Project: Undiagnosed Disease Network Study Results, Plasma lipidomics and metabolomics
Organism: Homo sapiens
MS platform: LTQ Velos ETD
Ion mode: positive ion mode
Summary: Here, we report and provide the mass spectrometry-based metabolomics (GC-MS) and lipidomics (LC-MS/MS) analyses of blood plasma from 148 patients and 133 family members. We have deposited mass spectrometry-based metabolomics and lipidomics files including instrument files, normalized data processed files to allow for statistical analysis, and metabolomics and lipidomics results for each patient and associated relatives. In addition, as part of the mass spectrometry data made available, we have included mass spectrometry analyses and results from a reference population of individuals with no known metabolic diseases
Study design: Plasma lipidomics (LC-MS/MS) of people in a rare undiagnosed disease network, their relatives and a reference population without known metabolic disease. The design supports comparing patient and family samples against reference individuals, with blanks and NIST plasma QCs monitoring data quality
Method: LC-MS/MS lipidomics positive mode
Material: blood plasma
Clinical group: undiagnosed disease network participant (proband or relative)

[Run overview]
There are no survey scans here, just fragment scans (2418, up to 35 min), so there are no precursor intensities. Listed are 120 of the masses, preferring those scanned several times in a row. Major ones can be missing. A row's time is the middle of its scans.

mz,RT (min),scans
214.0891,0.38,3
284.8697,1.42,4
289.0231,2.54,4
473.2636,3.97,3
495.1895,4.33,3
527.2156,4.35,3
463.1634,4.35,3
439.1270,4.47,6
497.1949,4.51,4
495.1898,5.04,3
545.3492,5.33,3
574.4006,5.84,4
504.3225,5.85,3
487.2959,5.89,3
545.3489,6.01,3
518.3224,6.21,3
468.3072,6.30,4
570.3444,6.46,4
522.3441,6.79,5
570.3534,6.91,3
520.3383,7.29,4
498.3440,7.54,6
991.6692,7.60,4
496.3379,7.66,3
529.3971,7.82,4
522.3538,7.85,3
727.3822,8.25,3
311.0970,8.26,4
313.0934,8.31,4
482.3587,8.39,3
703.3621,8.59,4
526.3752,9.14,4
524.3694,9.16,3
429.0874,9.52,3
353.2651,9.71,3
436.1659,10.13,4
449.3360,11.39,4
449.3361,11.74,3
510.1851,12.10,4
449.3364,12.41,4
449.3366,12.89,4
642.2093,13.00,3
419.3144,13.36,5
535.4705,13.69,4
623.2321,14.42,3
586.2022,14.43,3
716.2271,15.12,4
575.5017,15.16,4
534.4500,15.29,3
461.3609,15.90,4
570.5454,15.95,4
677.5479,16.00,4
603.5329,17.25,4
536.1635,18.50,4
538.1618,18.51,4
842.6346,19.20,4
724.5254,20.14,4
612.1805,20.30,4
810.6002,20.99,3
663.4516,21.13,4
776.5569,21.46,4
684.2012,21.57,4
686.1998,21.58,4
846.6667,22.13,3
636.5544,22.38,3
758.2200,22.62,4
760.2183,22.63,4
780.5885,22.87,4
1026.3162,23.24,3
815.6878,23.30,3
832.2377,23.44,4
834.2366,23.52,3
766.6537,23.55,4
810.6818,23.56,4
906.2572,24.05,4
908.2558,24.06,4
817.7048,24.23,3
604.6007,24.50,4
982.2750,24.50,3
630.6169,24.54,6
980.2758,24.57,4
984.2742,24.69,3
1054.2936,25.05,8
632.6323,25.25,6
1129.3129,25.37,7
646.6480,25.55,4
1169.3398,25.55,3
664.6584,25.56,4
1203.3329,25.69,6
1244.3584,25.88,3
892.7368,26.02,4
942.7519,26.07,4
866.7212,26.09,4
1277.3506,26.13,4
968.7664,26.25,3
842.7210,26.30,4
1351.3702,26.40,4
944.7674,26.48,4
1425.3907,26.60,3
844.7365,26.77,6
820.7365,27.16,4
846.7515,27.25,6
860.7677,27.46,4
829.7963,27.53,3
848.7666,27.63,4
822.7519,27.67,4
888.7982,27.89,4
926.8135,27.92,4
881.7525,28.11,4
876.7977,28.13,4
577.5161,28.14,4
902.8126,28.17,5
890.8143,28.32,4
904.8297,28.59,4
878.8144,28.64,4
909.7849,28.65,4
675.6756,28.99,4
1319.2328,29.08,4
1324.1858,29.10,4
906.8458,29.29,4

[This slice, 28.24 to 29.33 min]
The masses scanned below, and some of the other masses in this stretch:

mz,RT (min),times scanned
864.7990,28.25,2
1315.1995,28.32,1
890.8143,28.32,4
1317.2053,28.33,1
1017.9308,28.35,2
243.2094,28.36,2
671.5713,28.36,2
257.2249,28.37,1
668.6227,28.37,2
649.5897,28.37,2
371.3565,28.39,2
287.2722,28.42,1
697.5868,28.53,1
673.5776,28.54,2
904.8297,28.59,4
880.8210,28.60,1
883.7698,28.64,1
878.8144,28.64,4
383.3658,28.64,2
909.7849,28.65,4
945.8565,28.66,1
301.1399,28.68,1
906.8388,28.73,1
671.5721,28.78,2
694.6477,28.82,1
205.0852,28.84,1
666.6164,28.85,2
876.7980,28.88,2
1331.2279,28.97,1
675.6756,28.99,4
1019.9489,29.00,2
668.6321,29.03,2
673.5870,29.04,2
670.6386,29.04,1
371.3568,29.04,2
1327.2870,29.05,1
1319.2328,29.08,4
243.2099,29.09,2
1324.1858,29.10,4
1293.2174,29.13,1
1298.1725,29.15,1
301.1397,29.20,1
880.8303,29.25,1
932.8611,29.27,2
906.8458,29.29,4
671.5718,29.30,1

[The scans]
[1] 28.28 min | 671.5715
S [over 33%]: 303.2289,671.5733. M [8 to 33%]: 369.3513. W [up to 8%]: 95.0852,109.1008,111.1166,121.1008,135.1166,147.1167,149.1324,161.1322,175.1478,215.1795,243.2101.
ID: A weak lead: CE 18:2, C45H76O2, [M+Na]+. (p = 0.58).
Annotated peaks:
m/z 147.1167 C11H15+
m/z 161.1322 C12H17+
m/z 303.2289 C18H32NaO2+
m/z 369.3513 C27H45+
m/z 671.5733 C45H76NaO2+ precursor

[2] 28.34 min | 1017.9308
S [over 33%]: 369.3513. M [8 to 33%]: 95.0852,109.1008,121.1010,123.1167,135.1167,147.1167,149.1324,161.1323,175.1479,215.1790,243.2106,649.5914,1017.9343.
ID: Low-mass fragments fit 161.1323 C12H17+, 149.1324 C11H17+, 147.1167 C11H15+, 135.1167 C10H15+, 123.1167 C9H15+, 121.1010 C9H13+, 109.1008 C8H13+, 95.0852 C7H11+.

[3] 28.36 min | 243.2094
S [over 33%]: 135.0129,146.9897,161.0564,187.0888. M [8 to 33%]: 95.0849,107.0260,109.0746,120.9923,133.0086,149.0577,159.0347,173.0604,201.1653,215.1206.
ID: Composition C18H27+; not identified further. This scan alone may not settle the call. Some main peaks are unassigned, so the spectrum may be mixed.

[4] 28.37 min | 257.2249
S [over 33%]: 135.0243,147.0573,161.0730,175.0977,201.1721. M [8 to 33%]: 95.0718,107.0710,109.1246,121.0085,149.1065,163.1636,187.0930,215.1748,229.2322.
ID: Ion formula probably C19H29+. This scan alone may not settle the call. Some main peaks are unassigned, so the spectrum may be mixed.

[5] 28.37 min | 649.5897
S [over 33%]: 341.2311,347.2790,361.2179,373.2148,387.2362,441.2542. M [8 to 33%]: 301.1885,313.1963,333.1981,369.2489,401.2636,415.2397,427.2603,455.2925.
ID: Appears at about the same time as scan 1, and together they fit one molecule, C45H76O2, as [M+Na]+ there and [M+H]+ here. The ion is then C45H77O2+.

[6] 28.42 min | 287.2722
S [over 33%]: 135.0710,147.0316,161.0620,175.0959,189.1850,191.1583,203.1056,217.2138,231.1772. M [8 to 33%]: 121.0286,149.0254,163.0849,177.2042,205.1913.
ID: Composition C21H35+; not identified further. This scan alone may not settle the call. Some main peaks are unassigned, so the spectrum may be mixed.

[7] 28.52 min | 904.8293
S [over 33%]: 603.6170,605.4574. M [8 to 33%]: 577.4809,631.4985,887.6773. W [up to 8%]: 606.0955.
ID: Ion formula probably C57H110NO6+. Some main peaks are unassigned, so the spectrum may be mixed.

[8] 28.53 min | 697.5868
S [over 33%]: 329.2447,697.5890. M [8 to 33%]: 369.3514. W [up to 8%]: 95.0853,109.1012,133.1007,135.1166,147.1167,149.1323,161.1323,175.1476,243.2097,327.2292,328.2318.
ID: Likely formula C47H78O2 ([M+Na]+, ion C47H78NaO2+). (p = 0.95). Likely class: Steroids and steroid derivatives.
Annotated peaks:
m/z 147.1167 C11H15+
m/z 161.1323 C12H17+
m/z 329.2447 C20H34NaO2+
m/z 369.3514 C27H45+
m/z 697.5890 C47H78NaO2+ precursor

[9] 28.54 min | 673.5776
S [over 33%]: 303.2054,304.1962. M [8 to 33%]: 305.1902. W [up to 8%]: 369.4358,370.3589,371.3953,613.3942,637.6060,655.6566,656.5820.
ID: Ion formula probably C45H76NaO2+. What was isolated is the M+2 isotope of that ion.

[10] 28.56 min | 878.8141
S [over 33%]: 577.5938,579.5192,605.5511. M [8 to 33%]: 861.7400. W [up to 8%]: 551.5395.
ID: Composition C55H108NO6+; not identified further. (p = 1.00). Likely class: Glycerolipids.
Annotated peaks:
m/z 605.5511 C39H73O4+

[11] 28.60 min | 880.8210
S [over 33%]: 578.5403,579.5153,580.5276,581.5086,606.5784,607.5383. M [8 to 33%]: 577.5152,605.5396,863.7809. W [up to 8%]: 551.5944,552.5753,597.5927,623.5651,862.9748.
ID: Composition C55H108NO6+; not identified further. What was isolated is the M+2 isotope of that ion.

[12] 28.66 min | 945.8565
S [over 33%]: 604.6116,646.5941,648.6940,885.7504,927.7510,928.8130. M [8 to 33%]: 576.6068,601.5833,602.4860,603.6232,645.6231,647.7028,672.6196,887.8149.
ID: Ion formula probably C59H113N2O6+. This ion alone may not settle the call.

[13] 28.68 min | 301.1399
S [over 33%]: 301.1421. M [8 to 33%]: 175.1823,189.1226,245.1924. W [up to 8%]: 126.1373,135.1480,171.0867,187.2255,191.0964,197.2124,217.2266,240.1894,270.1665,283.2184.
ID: Composition C16H22NaO4+; not identified further. This scan alone may not settle the call.

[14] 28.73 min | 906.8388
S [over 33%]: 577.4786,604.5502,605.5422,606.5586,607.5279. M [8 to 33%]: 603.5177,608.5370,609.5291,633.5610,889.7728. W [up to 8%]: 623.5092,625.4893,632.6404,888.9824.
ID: Ion formula probably C57H110NO6+. What was isolated is the M+2 isotope of that ion. (p = 0.67)

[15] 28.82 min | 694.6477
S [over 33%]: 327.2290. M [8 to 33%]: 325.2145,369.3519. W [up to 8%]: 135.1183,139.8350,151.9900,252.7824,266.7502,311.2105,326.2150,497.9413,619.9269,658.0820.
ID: Ion formula probably C47H84NO2+. This scan alone may not settle the call.

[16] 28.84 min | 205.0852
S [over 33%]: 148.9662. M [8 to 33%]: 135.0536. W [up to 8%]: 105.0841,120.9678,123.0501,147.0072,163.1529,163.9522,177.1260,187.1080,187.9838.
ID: Ion formula probably C12H13O3+. Some main peaks are unassigned, so the spectrum may be mixed.

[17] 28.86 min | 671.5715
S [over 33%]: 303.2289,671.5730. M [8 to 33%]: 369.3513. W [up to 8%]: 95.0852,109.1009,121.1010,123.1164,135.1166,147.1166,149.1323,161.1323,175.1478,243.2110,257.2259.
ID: A weak lead: CE 18:2, C45H76O2, [M+Na]+. (p = 0.58).
Annotated peaks:
m/z 147.1166 C11H15+
m/z 161.1323 C12H17+
m/z 303.2289 C18H32NaO2+
m/z 369.3513 C27H45+
m/z 671.5730 C45H76NaO2+ precursor

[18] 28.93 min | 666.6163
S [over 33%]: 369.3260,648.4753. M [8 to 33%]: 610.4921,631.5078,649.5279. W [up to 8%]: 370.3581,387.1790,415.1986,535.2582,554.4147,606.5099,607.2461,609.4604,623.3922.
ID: Elutes with scan 17, and together they fit one molecule, C45H76O2, as [M+Na]+ there and [M+NH4]+ here. The ion is then C45H80NO2+.

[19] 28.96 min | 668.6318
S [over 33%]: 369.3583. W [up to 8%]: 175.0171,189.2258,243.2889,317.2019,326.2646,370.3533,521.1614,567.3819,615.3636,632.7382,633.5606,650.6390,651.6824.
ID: Composition C45H82NO2+; not identified further. (p = 1.00) Likely class: Steroids and steroid derivatives.

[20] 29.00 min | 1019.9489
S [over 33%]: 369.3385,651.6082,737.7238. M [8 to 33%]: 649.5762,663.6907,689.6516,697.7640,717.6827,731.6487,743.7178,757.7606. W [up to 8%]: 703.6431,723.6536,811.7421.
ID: Ion formula probably C72H123O2+. This scan alone may not settle the call. Some main peaks are unassigned, so the spectrum may be mixed.

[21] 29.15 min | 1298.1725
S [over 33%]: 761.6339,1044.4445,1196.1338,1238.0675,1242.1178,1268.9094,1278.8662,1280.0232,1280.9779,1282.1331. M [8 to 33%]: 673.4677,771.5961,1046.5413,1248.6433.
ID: Ion formula probably C90H153O4+. This ion alone may not settle the call.

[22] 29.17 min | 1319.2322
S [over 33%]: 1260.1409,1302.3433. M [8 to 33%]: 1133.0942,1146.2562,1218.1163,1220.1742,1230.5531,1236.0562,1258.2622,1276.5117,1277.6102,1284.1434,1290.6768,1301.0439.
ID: Ion formula probably C90H160NO4+. This ion alone may not settle the call. Some main peaks are unassigned, so the spectrum may be mixed.

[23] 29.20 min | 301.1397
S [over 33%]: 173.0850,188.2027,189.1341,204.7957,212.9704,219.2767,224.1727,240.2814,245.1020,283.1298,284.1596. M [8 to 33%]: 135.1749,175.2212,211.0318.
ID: Ion formula probably C16H22NaO4+. This scan alone may not settle the call.

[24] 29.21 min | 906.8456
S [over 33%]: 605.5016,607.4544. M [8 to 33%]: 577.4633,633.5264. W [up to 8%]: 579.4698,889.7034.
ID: Ion formula probably C57H112NO6+. Some main peaks are unassigned, so the spectrum may be mixed.

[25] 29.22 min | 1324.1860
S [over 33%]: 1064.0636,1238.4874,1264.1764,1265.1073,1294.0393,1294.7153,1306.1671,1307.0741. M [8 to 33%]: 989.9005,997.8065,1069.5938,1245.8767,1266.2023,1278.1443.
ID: Ion formula probably C90H156NaO4+. This ion alone may not settle the call.

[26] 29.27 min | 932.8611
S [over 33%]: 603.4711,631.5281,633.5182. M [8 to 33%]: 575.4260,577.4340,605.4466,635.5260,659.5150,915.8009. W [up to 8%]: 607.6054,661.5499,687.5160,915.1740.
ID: Composition C59H114NO6+; not identified further. This scan alone may not settle the call. Some main peaks are unassigned, so the spectrum may be mixed.

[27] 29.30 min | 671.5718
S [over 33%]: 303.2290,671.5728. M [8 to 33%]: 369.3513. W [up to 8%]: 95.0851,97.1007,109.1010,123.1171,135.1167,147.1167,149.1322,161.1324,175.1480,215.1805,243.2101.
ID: A weak lead: CE 18:2, C45H76O2, [M+Na]+. (p = 0.58).
Annotated peaks:
m/z 147.1167 C11H15+
m/z 161.1324 C12H17+
m/z 303.2290 C18H32NaO2+
m/z 369.3513 C27H45+
m/z 671.5728 C45H76NaO2+ precursor

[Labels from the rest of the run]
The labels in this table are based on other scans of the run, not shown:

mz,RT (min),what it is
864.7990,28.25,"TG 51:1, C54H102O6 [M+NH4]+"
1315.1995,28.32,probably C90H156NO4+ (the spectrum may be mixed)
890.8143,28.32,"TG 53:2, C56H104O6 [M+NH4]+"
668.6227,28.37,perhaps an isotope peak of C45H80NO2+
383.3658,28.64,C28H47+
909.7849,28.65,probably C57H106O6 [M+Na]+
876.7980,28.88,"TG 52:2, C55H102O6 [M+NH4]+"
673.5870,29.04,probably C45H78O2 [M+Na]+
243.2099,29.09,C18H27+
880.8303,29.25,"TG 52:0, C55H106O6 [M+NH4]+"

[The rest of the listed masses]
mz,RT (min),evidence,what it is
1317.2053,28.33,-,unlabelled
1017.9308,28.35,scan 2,unlabelled
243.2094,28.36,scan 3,probably C18H27+ (the spectrum may be mixed)
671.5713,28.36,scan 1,"tentatively CE 18:2, C45H76O2 [M+Na]+"
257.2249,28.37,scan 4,tentatively C19H29+ (the spectrum may be mixed)
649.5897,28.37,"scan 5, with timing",probably [M+H]+ of the molecule that gives 671.5713 (tentatively CE 18:2)
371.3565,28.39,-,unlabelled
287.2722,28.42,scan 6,probably C21H35+ (the spectrum may be mixed)
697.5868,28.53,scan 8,probably C47H78O2 [M+Na]+
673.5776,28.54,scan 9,perhaps an isotope peak of C45H76NaO2+
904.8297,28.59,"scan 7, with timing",probably [M+NH4]+ of the molecule that gives 909.7849 (C57H106O6)
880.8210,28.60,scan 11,perhaps an isotope peak of C55H108NO6+
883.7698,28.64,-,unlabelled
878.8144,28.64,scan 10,C55H108NO6+
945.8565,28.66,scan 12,tentatively C59H113N2O6+
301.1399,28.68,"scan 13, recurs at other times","probably C16H22NaO4+ (perhaps background, or a peak's tail)"
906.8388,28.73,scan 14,perhaps an isotope peak of C57H110NO6+
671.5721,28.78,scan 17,"tentatively CE 18:2, C45H76O2 [M+Na]+"
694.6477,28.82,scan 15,tentatively C47H84NO2+
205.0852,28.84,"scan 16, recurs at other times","tentatively C12H13O3+ (the spectrum may be mixed) (perhaps background, or a peak's tail)"
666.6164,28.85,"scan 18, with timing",probably [M+NH4]+ of the molecule that gives 671.5721 (tentatively CE 18:2)
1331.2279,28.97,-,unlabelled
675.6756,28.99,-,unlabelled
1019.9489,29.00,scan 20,tentatively C72H123O2+ (the spectrum may be mixed)
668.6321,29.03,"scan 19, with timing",probably [M+NH4]+ of the molecule that gives 673.5870 (C45H78O2)
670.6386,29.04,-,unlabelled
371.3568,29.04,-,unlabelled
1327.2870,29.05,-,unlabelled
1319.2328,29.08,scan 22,tentatively C90H160NO4+ (the spectrum may be mixed)
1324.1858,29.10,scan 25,tentatively C90H156NaO4+
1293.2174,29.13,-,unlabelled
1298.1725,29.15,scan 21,tentatively C90H153O4+
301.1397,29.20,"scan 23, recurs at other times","tentatively C16H22NaO4+ (perhaps background, or a peak's tail)"
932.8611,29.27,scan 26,probably C59H114NO6+ (the spectrum may be mixed)
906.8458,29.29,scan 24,tentatively C57H112NO6+ (the spectrum may be mixed)
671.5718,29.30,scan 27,"tentatively CE 18:2, C45H76O2 [M+Na]+"

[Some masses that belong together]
- At 28.36 min, 2 masses probably come from one molecule, tentatively CE 18:2 (C45H76O2): 671.5713 [M+Na]+ and 649.5897 [M+H]+.
- At 28.65 min, 2 masses probably come from one molecule, C57H106O6: 909.7849 [M+Na]+ and 904.8297 [M+NH4]+.
- At 28.78 min, 2 masses probably come from one molecule, tentatively CE 18:2 (C45H76O2): 671.5721 [M+Na]+ and 666.6164 [M+NH4]+.
- At 29.04 min, 2 masses probably come from one molecule, C45H78O2: 673.5870 [M+Na]+ and 668.6321 [M+NH4]+.